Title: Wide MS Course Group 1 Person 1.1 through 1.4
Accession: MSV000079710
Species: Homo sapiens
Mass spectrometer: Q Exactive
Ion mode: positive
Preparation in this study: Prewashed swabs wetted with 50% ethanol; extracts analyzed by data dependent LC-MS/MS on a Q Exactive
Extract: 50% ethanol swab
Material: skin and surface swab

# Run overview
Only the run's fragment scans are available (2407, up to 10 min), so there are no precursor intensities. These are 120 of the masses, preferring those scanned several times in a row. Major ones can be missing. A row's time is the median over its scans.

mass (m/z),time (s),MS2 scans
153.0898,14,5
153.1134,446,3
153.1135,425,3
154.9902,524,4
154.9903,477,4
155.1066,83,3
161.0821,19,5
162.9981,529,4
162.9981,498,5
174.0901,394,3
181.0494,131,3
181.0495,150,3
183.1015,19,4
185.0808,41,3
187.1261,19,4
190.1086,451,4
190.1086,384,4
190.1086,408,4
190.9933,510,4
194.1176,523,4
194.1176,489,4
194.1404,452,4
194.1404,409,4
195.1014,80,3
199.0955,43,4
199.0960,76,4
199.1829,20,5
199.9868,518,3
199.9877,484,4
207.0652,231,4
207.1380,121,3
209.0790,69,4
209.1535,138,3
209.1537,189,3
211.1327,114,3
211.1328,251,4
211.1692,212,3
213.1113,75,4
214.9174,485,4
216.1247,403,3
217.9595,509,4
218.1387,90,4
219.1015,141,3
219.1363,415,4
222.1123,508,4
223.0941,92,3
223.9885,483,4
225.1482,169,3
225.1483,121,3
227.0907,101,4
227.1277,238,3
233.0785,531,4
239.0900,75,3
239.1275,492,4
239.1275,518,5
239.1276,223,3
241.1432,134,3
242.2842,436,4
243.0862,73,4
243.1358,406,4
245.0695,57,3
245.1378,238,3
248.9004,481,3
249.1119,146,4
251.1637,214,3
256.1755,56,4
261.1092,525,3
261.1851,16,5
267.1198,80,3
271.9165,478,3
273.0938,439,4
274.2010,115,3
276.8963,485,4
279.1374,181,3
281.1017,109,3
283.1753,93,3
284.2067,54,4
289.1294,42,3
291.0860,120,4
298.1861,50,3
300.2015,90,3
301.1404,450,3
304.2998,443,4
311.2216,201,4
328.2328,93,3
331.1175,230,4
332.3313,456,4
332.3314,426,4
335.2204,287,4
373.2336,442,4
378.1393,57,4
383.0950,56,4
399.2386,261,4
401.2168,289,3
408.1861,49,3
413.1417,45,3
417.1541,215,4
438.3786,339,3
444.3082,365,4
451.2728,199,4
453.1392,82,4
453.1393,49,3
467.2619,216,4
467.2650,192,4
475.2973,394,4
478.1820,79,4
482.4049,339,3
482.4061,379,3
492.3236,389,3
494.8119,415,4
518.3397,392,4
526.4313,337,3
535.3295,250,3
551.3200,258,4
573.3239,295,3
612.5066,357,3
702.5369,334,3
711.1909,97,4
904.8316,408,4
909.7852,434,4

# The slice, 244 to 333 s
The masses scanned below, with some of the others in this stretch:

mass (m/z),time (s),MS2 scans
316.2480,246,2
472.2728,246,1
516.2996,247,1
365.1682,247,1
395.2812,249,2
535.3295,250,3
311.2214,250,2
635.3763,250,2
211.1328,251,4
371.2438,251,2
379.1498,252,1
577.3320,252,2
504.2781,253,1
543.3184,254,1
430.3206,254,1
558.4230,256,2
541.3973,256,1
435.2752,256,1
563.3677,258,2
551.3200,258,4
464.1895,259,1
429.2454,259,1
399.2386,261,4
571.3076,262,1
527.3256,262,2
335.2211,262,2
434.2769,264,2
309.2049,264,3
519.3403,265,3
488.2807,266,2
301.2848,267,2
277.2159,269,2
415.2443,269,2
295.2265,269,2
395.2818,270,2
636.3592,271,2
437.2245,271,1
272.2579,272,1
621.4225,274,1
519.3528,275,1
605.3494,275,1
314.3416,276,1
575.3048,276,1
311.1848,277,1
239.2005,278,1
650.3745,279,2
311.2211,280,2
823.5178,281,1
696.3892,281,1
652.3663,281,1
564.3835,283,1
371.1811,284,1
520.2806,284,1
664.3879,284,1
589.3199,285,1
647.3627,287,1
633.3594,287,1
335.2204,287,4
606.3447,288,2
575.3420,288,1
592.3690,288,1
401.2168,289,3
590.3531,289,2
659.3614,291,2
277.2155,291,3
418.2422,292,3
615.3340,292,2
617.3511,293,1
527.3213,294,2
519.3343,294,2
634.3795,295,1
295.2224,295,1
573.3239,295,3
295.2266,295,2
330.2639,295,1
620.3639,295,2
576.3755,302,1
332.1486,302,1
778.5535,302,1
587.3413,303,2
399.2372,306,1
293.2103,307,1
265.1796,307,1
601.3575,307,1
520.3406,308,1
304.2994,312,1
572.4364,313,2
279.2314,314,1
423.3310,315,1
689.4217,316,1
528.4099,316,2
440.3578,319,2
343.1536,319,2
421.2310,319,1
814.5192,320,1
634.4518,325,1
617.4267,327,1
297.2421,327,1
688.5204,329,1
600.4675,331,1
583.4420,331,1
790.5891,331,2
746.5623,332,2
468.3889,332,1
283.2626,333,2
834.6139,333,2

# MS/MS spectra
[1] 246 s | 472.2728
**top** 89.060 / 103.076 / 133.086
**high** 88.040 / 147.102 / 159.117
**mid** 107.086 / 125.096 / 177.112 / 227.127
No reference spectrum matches. Formula candidates: C24H42NO6S+ 0.74. If C24H42NO6S+: assigned product ions: 227.127 C12H19O4+, 159.117 C12H15+, 147.102 C7H15O3+, 107.086 C8H11+, 103.076 C5H11O2+, 88.040 C3H6NO2+.

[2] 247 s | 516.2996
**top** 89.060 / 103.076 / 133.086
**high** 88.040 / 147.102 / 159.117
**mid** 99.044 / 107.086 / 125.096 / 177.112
Tentative composition C22H46NO12+. This spectrum alone may not be enough to confirm it. Confidence 0.57.
Fragment ions:
- 177.112: C8H17O4+
- 159.117: C12H15+
- 147.102: C7H15O3+
- 133.086: C6H13O3+
- 107.086: C8H11+
- 103.076: C5H11O2+
- 99.044: C5H7O2+
- 89.060: C4H9O2+

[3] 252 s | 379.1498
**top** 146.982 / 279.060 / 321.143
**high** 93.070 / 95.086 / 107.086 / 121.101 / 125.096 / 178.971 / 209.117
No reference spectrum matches. Formula: undetermined. By mass alone: 121.101 C9H13+, 107.086 C8H11+, 95.086 C7H11+, 93.070 C7H9+.

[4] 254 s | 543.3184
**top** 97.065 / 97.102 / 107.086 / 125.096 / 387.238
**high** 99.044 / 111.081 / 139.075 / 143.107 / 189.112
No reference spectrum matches. Formula candidates: C27H48N2O7P+ 0.09. By mass alone: 143.107 C8H15O2+, 111.081 C7H11O+, 107.086 C8H11+, 99.044 C5H7O2+, 97.102 C7H13+, 97.065 C6H9O+.

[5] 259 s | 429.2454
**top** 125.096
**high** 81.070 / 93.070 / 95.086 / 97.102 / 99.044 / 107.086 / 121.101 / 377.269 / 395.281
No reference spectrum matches. Formula: undetermined. By mass alone: 121.101 C9H13+, 107.086 C8H11+, 99.044 C5H7O2+, 97.102 C7H13+, 95.086 C7H11+, 93.070 C7H9+, 81.070 C6H9+.

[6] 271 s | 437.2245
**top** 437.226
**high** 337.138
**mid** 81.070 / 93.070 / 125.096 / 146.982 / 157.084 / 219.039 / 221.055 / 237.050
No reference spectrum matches. Formula: undetermined. By mass alone: 93.070 C7H9+.

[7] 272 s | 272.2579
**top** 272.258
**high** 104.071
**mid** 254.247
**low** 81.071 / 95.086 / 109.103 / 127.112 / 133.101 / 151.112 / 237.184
Ion formula C16H34NO2+; adduct and structure open. Confidence 1.00.
Fragment ions:
- 272.258: C16H34NO2+ (precursor)
- 254.247: C16H32NO+
- 133.101: C10H13+
- 127.112: C8H15O+
- 104.071: C4H10NO2+
- 95.086: C7H11+
- 81.071: C6H9+

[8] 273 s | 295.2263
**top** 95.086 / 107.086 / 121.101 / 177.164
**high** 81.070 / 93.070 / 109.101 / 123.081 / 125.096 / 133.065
Ion C18H31O3+, likely [M+H]+ of C18H30O3; structure open. Confidence 0.94.
Fragment ions:
- 177.164: C13H21+
- 133.065: C9H9O+
- 121.101: C9H13+
- 109.101: C8H13+
- 107.086: C8H11+
- 95.086: C7H11+
- 93.070: C7H9+
- 81.070: C6H9+

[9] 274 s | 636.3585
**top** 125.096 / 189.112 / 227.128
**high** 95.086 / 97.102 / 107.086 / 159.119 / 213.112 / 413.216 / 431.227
Ion C30H54NO13+, likely [M+NH4]+ of C30H50O13; structure open. Confidence 0.96.
Fragment ions:
- 431.227: C21H35O9+
- 413.216: C21H33O8+
- 227.128: C12H19O4+
- 213.112: C11H17O4+
- 189.112: C9H17O4+
- 107.086: C8H11+
- 97.102: C7H13+
- 95.086: C7H11+

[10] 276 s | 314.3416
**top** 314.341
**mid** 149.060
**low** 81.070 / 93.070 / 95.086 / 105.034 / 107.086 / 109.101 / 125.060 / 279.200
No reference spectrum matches. Formula: undetermined. By mass alone: 109.101 C8H13+, 107.086 C8H11+, 95.086 C7H11+, 93.070 C7H9+, 81.070 C6H9+.

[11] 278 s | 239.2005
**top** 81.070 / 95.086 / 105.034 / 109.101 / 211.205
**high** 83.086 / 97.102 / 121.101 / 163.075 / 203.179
Ion formula C15H27O2+; adduct and structure open. Confidence 1.00.
Fragment ions:
- 211.205: C14H27O+
- 203.179: C15H23+
- 121.101: C9H13+
- 109.101: C8H13+
- 97.102: C7H13+
- 95.086: C7H11+
- 83.086: C6H11+
- 81.070: C6H9+

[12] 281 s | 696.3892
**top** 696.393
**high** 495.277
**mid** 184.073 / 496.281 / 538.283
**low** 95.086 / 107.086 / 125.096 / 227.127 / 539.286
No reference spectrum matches. Formula: undetermined. By mass alone: 107.086 C8H11+, 95.086 C7H11+.

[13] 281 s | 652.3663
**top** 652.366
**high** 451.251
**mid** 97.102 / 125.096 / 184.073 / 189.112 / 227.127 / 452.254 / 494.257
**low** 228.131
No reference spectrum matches. Formula: undetermined. By mass alone: 97.102 C7H13+.

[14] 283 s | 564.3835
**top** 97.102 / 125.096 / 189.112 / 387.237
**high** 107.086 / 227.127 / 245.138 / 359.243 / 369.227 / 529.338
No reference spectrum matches. Formula: undetermined. By mass alone: 107.086 C8H11+, 97.102 C7H13+.

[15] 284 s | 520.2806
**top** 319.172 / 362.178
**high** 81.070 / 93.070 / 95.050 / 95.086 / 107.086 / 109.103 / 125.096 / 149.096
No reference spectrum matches. Formula: undetermined. By mass alone: 149.096 C10H13O+, 107.086 C8H11+, 95.086 C7H11+, 95.050 C6H7O+, 93.070 C7H9+.

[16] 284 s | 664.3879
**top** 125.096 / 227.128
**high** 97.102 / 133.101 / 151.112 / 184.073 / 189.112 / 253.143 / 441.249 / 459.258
Ion C32H58NO13+, likely [M+NH4]+ of C32H54O13; structure open. Confidence 0.99.
Fragment ions:
- 459.258: C23H39O9+
- 441.249: C23H37O8+
- 253.143: C14H21O4+
- 227.128: C12H19O4+
- 189.112: C9H17O4+
- 151.112: C10H15O+
- 133.101: C10H13+
- 97.102: C7H13+

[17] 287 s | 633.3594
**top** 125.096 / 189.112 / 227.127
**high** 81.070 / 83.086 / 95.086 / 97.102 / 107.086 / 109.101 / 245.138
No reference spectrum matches. Formula: undetermined. By mass alone: 109.101 C8H13+, 107.086 C8H11+, 97.102 C7H13+, 95.086 C7H11+, 81.070 C6H9+.

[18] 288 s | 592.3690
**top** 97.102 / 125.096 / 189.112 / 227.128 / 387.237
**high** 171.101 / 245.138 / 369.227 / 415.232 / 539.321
Ion C29H54NO11+, likely [M+NH4]+ of C29H50O11; structure open. Confidence 1.00.
Fragment ions:
- 539.321: C29H47O9+
- 415.232: C21H35O8+
- 387.237: C20H35O7+
- 369.227: C20H33O6+
- 245.138: C12H21O5+
- 227.128: C12H19O4+
- 189.112: C9H17O4+
- 171.101: C9H15O3+
- 97.102: C7H13+

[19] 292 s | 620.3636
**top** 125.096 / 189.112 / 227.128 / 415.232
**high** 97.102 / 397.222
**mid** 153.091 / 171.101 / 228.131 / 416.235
Tentative composition C30H54NO12+.
Fragment ions:
- 415.232: C21H35O8+
- 397.222: C21H33O7+
- 227.128: C12H19O4+
- 189.112: C9H17O4+
- 171.101: C9H15O3+
- 153.091: C9H13O2+
- 97.102: C7H13+

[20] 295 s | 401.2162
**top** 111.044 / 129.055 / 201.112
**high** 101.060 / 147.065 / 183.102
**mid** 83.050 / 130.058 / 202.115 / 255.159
Ion formula C20H33O8+; adduct and structure open. Confidence 1.00. Class: Carboxylic acids and derivatives.
Fragment ions:
- 255.159: C14H23O4+
- 201.112: C10H17O4+
- 183.102: C10H15O3+
- 147.065: C6H11O4+
- 129.055: C6H9O3+
- 111.044: C6H7O2+
- 101.060: C5H9O2+
- 83.050: C5H7O+

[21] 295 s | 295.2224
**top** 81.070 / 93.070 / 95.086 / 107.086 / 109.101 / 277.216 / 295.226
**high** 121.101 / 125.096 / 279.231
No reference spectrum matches. Formula: undetermined. By mass alone: 109.101 C8H13+, 107.086 C8H11+, 95.086 C7H11+, 93.070 C7H9+, 81.070 C6H9+.

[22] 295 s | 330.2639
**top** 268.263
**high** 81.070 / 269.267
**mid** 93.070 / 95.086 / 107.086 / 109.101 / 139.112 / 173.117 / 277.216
Ion formula C18H36NO4+; adduct and structure open. Confidence 1.00.
Fragment ions:
- 277.216: C18H29O2+
- 268.263: C17H34NO+
- 173.117: C9H17O3+
- 139.112: C9H15O+
- 109.101: C8H13+
- 107.086: C8H11+
- 95.086: C7H11+
- 93.070: C7H9+
- 81.070: C6H9+

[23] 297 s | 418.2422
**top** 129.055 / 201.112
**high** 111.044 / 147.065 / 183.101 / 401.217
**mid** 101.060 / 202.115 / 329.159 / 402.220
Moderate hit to (AA-BD)2 cylic, O=C1CCCCC(=O)OCCCCOC(=O)CCCCC(=O)OCCCCO1; C20H32O8 as [M+NH4]+. The formula is firmer than the structure.
Fragment ions:
- 401.217: C20H33O8+
- 201.112: C10H17O4+
- 183.101: C10H15O3+
- 147.065: C6H11O4+
- 129.055: C6H9O3+
- 111.044: C6H7O2+
- 101.060: C5H9O2+

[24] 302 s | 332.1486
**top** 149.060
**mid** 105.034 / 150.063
Best structure, with high confidence: Diethylene glycol dibenzoate, O=C(OCCOCCOC(=O)c1ccccc1)c1ccccc1 (C18H18O5, [M+NH4]+). Confidence 0.97. Class: Benzene and substituted derivatives.
Fragment ions:
- 149.060: C9H9O2+ (*CCOC(=O)c1ccccc1)
- 105.034: C7H5O+ benzoyl
Candidates for C18H18O5 [M+NH4]+, with the chance of each:
- Diethylene glycol dibenzoate, O=C(OCCOCCOC(=O)c1ccccc1)c1ccccc1 (0.97)
- something else (0.03)

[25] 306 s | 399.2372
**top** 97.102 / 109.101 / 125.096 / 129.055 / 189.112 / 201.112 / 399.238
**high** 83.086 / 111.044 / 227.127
Ion formula C21H35O7+; adduct and structure open. Possibly formed in the source. Confidence 0.93.
Fragment ions:
- 399.238: C21H35O7+ (precursor)
- 227.127: C12H19O4+
- 201.112: C10H17O4+
- 189.112: C9H17O4+
- 129.055: C6H9O3+
- 111.044: C6H7O2+
- 109.101: C8H13+
- 97.102: C7H13+
- 83.086: C6H11+

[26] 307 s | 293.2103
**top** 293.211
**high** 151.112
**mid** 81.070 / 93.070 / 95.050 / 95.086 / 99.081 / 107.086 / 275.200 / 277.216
Ion formula C18H29O3+; adduct and structure open. Confidence 1.00.
Fragment ions:
- 293.211: C18H29O3+ (precursor)
- 275.200: C18H27O2+
- 151.112: C10H15O+
- 107.086: C8H11+
- 99.081: C6H11O+
- 95.086: C7H11+
- 95.050: C6H7O+
- 93.070: C7H9+
- 81.070: C6H9+

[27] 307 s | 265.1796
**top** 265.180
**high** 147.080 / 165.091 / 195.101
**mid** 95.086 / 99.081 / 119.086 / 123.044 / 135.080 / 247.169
Ion formula C16H25O3+; adduct and structure open. Confidence 1.00.
Fragment ions:
- 265.180: C16H25O3+ (precursor)
- 247.169: C16H23O2+
- 195.101: C11H15O3+
- 165.091: C10H13O2+
- 147.080: C10H11O+
- 123.044: C7H7O2+
- 119.086: C9H11+
- 99.081: C6H11O+
- 95.086: C7H11+

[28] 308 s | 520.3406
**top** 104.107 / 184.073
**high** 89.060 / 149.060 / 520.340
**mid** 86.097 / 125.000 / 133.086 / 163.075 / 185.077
Lipid: LPC 18:2 (C26H50NO7P, [M+H]+).
Fragment ions:
- 520.340: C26H51NO7P+ (precursor)
- 184.073: C5H15NO4P+
- 163.075: C10H11O2+
- 149.060: C9H9O2+
- 125.000: C2H6O4P+
- 104.107: C5H14NO+
- 86.097: C5H12N+

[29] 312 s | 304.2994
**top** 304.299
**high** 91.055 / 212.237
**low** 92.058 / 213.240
Benzododecinium, CCCCCCCCCCCC[N+](C)(C)Cc1ccccc1 or a close isomer (C21H38N, [M]+). Confidence 0.97. Class: Benzene and substituted derivatives.
Fragment ions:
- 304.299: C21H38N+ (precursor)
- 212.237: C14H30N+
- 91.055: C7H7+

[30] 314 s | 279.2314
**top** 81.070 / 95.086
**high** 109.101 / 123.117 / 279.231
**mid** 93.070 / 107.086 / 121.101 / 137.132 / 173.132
[M+H]+ of FA 18:3, C18H30O2; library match, given at the level the spectrum supports. Belongs to fatty acid.
Fragment ions:
- 279.231: C18H31O2+ (precursor)
- 137.132: C10H17+
- 123.117: C9H15+
- 121.101: C9H13+
- 109.101: C8H13+
- 107.086: C8H11+
- 95.086: C7H11+
- 93.070: C7H9+
- 81.070: C6H9+

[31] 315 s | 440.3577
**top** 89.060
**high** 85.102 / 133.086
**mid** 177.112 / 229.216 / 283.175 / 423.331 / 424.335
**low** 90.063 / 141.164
Ion C22H50NO7+, likely [M+NH4]+ of C22H46O7; structure open. Confidence 1.00. Class: Organooxygen compounds.
Fragment ions:
- 423.331: C22H47O7+
- 283.175: C12H27O7+
- 229.216: C14H29O2+
- 177.112: C8H17O4+
- 133.086: C6H13O3+
- 89.060: C4H9O2+
- 85.102: C6H13+
Candidates for C22H46O7 [M+NH4]+, with the chance of each:
- CCCCCCCCCCOCCOCCOCCOCCOCCOCCO (0.45)
- CC(C)CCCCCCCOCCOCCOCCOCCOCCOCCO (0.06)
- something else (0.49)

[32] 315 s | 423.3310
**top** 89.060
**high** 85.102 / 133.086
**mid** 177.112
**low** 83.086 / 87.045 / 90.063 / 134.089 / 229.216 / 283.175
Elutes with scan 31, and together they fit one molecule, C22H46O7, as [M+NH4]+ there and [M+H]+ here. [M+H]+ of C22H46O7; a weak lead is CCCCCCCCCCOCCOCCOCCOCCOCCOCCO or something close to it. Confidence 0.63. Class: Organooxygen compounds.
Fragment ions:
- 177.112: C8H17O4+
- 133.086: C6H13O3+
- 89.060: C4H9O2+
- 85.102: C6H13+

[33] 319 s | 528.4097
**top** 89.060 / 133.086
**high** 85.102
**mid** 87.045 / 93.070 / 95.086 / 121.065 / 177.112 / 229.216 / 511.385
Ion C26H58NO9+, likely [M+NH4]+ of C26H54O9; structure open. Confidence 0.91. Class: Organooxygen compounds.
Fragment ions:
- 511.385: C26H55O9+
- 229.216: C14H29O2+
- 177.112: C8H17O4+
- 133.086: C6H13O3+
- 121.065: C8H9O+
- 95.086: C7H11+
- 93.070: C7H9+
- 89.060: C4H9O2+
- 87.045: C4H7O2+
- 85.102: C6H13+
Candidates for C26H54O9 [M+NH4]+, with the chance of each:
- CCCCCCCCCCOCCOCCOCCOCCOCCOCCOCCOCCO (0.47)
- CC(C)CCCCCCCOCCOCCOCCOCCOCCOCCOCCOCCO (0.08)
- CCCCCC(CCC)COCCOCCOCCOCCOCCOCCOCCOCCO (0.04)
- something else (0.41)

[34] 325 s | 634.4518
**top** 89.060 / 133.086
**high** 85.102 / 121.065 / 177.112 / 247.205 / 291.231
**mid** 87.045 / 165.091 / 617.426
[M+NH4]+ of Nonoxynol-9 (C33H60O10); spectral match. CCCCCCCCCc1ccc(OCCOCCOCCOCCOCCOCCOCCOCCOCCO)cc1. Class: Benzenoids / Phenol ethers.
Fragment ions:
- 617.426: C33H61O10+
- 291.231: C19H31O2+ (*CCOCCOc1ccc(CCCCCCCCC)cc1)
- 247.205: C17H27O+ (*CCOc1ccc(CCCCCCCCC)cc1)
- 177.112: C8H17O4+ (*CCOCCOCCOCCO)
- 165.091: C10H13O2+
- 133.086: C6H13O3+ (*CCOCCOCCO)
- 121.065: C8H9O+
- 89.060: C4H9O2+ (*CCOCCO)
- 87.045: C4H7O2+
- 85.102: C6H13+ (*CCCCCC)

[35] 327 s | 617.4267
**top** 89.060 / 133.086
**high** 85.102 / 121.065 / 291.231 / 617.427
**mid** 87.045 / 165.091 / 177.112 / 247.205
Comes out with scan 34, and together they fit one molecule, C33H60O10, as [M+NH4]+ there and [M+H]+ here. Likely Nonoxynol-9, CCCCCCCCCc1ccc(OCCOCCOCCOCCOCCOCCOCCOCCOCCO)cc1 or a close isomer (C33H60O10, [M+H]+). Confidence 0.80.
Fragment ions:
- 617.427: C33H61O10+ (precursor)
- 291.231: C19H31O2+
- 247.205: C17H27O+
- 177.112: C8H17O4+
- 165.091: C10H13O2+
- 133.086: C6H13O3+
- 121.065: C8H9O+
- 89.060: C4H9O2+
- 87.045: C4H7O2+
- 85.102: C6H13+
Candidates for C33H60O10 [M+H]+, with the chance of each:
- Nonoxynol-9, CCCCCCCCCc1ccc(OCCOCCOCCOCCOCCOCCOCCOCCOCCO)cc1 (0.49)
- CCC(C)CCC(CC)c1ccc(OCCOCCOCCOCCOCCOCCOCCOCCOCCO)cc1 (0.10)
- CCCCCCCCCc1ccccc1OCCOCCOCCOCCOCCOCCOCCOCCOCCO (0.06)
- CCC(C)CC(C)(CC)c1ccc(OCCOCCOCCOCCOCCOCCOCCOCCOCCO)cc1 (0.04)
- something else (0.31)

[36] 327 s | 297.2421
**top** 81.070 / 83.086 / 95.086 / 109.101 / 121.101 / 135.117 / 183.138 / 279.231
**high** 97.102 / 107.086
Ion formula C18H33O3+; adduct and structure open. Confidence 1.00.
Fragment ions:
- 279.231: C18H31O2+
- 183.138: C11H19O2+
- 135.117: C10H15+
- 121.101: C9H13+
- 109.101: C8H13+
- 107.086: C8H11+
- 97.102: C7H13+
- 95.086: C7H11+
- 83.086: C6H11+
- 81.070: C6H9+

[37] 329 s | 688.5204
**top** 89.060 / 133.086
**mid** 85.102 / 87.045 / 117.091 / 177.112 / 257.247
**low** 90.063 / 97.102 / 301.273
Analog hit: Polidocanol | CCCCCCCCCCCCOCCOCCOCCOCCOCCOCCOCCOCCOCCO | [M+NH4]+ | delta +88.0524 | +C4H8O2. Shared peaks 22, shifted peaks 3. Ion C34H74NO12+, neutral C34H70O12. The scaffold is a hypothesis.
Fragment ions:
- 301.273: C18H37O3+
- 257.247: C16H33O2+
- 177.112: C8H17O4+
- 133.086: C6H13O3+
- 117.091: C6H13O2+
- 97.102: C7H13+
- 89.060: C4H9O2+
- 87.045: C4H7O2+
- 85.102: C6H13+

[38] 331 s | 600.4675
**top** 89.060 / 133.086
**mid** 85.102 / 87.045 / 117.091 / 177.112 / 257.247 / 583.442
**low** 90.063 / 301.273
Ion C30H66NO10+, likely [M+NH4]+ of C30H62O10; structure open. Confidence 0.97. Class: Organooxygen compounds.
Fragment ions:
- 583.442: C30H63O10+
- 301.273: C18H37O3+
- 257.247: C16H33O2+
- 177.112: C8H17O4+
- 133.086: C6H13O3+
- 117.091: C6H13O2+
- 89.060: C4H9O2+
- 87.045: C4H7O2+
- 85.102: C6H13+
Candidates for C30H62O10 [M+NH4]+, with the chance of each:
- CCCCCCCCCCOCC(C)OCC(C)OCCOCCOCCOCCOCCOCCOCCO (0.51)
- Polidocanol, CCCCCCCCCCCCOCCOCCOCCOCCOCCOCCOCCOCCOCCO (0.03)
- something else (0.46)

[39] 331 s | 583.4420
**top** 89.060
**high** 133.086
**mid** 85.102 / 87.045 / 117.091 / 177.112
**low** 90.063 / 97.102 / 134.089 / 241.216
Appears at about the same time as scan 38, and the two masses fit one molecule, C30H62O10, as [M+NH4]+ there and [M+H]+ here. Likely Polidocanol, CCCCCCCCCCCCOCCOCCOCCOCCOCCOCCOCCOCCOCCO or a close isomer (C30H62O10, [M+H]+). Confidence 0.83. Class: Organooxygen compounds.
Fragment ions:
- 177.112: C8H17O4+
- 133.086: C6H13O3+
- 117.091: C6H13O2+
- 97.102: C7H13+
- 89.060: C4H9O2+
- 87.045: C4H7O2+
- 85.102: C6H13+

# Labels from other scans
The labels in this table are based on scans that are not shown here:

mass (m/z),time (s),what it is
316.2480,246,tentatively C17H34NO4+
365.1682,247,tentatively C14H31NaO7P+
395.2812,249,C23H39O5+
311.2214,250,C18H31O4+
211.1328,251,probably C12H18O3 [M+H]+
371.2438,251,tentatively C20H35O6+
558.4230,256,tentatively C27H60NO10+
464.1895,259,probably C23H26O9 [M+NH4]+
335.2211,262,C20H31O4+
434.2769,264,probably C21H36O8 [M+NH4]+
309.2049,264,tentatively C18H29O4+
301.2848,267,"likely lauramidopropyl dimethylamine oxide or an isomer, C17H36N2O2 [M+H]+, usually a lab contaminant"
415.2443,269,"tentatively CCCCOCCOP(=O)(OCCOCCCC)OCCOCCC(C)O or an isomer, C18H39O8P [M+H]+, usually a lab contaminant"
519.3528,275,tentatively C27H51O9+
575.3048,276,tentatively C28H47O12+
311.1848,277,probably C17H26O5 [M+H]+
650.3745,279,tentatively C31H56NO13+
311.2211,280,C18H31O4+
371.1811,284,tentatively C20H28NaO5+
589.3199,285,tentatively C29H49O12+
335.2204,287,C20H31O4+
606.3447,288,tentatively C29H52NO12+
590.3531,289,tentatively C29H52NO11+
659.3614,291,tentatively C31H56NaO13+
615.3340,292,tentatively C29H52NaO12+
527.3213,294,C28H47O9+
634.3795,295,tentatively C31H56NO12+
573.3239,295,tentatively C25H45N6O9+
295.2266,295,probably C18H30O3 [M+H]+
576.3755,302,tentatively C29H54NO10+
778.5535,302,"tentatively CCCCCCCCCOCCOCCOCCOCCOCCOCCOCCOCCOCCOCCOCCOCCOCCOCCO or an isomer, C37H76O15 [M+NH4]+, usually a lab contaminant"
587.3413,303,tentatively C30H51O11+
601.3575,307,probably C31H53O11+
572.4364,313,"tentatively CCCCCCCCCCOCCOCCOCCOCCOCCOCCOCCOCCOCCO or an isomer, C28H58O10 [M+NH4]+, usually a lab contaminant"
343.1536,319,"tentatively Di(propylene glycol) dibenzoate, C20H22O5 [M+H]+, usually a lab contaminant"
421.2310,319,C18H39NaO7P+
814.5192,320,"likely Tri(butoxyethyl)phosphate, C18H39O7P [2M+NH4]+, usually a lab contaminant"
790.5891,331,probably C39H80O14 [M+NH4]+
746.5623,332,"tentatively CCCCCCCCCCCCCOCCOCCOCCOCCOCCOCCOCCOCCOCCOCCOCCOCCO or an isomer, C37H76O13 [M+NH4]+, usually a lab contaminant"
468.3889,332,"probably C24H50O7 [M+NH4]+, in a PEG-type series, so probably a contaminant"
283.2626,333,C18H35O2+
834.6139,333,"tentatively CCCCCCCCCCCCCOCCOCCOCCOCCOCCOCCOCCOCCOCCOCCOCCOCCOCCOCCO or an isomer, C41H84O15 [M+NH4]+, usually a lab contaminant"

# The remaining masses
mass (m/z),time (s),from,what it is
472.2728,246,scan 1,unknown
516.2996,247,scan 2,tentatively C22H46NO12+
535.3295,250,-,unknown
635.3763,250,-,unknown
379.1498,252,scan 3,unknown
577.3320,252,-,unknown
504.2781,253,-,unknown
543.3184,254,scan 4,unknown
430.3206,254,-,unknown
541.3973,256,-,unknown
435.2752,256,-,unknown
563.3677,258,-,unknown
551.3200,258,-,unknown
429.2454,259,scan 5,unknown
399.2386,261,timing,probably [M+H-H2O]+ of the molecule that gives 434.2769 (C21H36O8)
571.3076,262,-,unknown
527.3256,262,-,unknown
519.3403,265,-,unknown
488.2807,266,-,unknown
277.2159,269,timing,probably [M+H-H2O]+ of the molecule that gives 295.2265 (C18H30O3)
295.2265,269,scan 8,probably C18H30O3 [M+H]+
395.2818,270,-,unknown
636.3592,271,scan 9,probably C30H50O13 [M+NH4]+
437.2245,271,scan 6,unknown
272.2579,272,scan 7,C16H34NO2+
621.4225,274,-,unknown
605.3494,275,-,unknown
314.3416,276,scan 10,unknown
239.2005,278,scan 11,C15H27O2+
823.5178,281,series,"probably an ethoxylated polymer, one of a series with steps of C2H4O"
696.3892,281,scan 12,unknown
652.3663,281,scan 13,unknown
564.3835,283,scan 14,unknown
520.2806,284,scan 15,unknown
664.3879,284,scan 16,probably C32H54O13 [M+NH4]+
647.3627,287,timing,probably [M+H]+ of the molecule that gives 664.3879 (C32H54O13)
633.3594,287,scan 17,unknown
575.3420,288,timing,probably [M+H]+ of the molecule that gives 592.3690 (C29H50O11)
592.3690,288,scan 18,probably C29H50O11 [M+NH4]+
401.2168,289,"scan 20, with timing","probably [M+H]+ of the molecule that gives 418.2422 (tentatively (AA-BD)2 cylic or an isomer), usually a lab contaminant"
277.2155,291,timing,probably [M+H-H2O]+ of the molecule that gives 295.2266 (C18H30O3)
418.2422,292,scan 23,"tentatively (AA-BD)2 cylic or an isomer, C20H32O8 [M+NH4]+, usually a lab contaminant"
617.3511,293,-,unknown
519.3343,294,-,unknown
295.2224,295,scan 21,unknown
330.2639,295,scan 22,C18H36NO4+
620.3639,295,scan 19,tentatively C30H54NO12+
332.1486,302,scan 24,"Diethylene glycol dibenzoate, C18H18O5 [M+NH4]+, usually a lab contaminant"
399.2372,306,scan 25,probably C21H35O7+
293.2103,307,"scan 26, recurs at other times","C18H29O3+ (perhaps background, or a peak's tail)"
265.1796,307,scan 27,C16H25O3+
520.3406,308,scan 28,"LPC 18:2, C26H50NO7P [M+H]+"
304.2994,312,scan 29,"Benzododecinium or an isomer, C21H38N [M]+, usually a lab contaminant"
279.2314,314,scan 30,"putatively FA 18:3, C18H30O2 [M+H]+"
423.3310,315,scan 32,"tentatively CCCCCCCCCCOCCOCCOCCOCCOCCOCCO or an isomer, C22H46O7 [M+H]+, usually a lab contaminant"
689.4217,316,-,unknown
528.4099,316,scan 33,"probably C26H54O9 [M+NH4]+, in a PEG-type series, so probably a contaminant"
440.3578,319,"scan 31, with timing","probably [M+NH4]+ of the molecule that gives 423.3310 (tentatively CCCCCCCCCCOCCOCCOCCOCCOCCOCCO or an isomer), usually a lab contaminant"
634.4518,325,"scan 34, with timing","probably [M+NH4]+ of the molecule that gives 617.4267 (likely Nonoxynol-9 or an isomer), usually a lab contaminant"
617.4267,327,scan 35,"likely Nonoxynol-9 or an isomer, C33H60O10 [M+H]+, usually a lab contaminant"
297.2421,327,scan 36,C18H33O3+
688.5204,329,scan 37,"probably C34H70O12 [M+NH4]+, in a PEG-type series, so probably a contaminant"
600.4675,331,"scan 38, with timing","probably [M+NH4]+ of the molecule that gives 583.4420 (likely Polidocanol or an isomer), usually a lab contaminant"
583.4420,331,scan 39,"likely Polidocanol or an isomer, C30H62O10 [M+H]+, usually a lab contaminant"

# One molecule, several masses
- At 264 s, 2 masses probably come from one molecule, C21H36O8: 434.2769 [M+NH4]+ and 399.2386 [M+H-H2O]+.
- At 269 s, 2 masses probably come from one molecule, C18H30O3: 295.2265 [M+H]+ and 277.2159 [M+H-H2O]+.
- At 284 s, 2 masses probably come from one molecule, C32H54O13: 664.3879 [M+NH4]+ and 647.3627 [M+H]+.
- At 288 s, 2 masses probably come from one molecule, C29H50O11: 592.3690 [M+NH4]+ and 575.3420 [M+H]+.
- At 292 s, 2 masses probably come from one molecule, tentatively (AA-BD)2 cylic or an isomer (C20H32O8), usually a lab contaminant: 418.2422 [M+NH4]+ and 401.2168 [M+H]+.
- At 295 s, 2 masses probably come from one molecule, C18H30O3: 295.2266 [M+H]+ and 277.2155 [M+H-H2O]+.
- At 315 s, 2 masses probably come from one molecule, tentatively CCCCCCCCCCOCCOCCOCCOCCOCCOCCO or an isomer (C22H46O7), usually a lab contaminant: 423.3310 [M+H]+ and 440.3578 [M+NH4]+.
- At 327 s, 2 masses probably come from one molecule, likely Nonoxynol-9 or an isomer (C33H60O10), usually a lab contaminant: 617.4267 [M+H]+ and 634.4518 [M+NH4]+.
- At 331 s, 2 masses probably come from one molecule, likely Polidocanol or an isomer (C30H62O10), usually a lab contaminant: 583.4420 [M+H]+ and 600.4675 [M+NH4]+.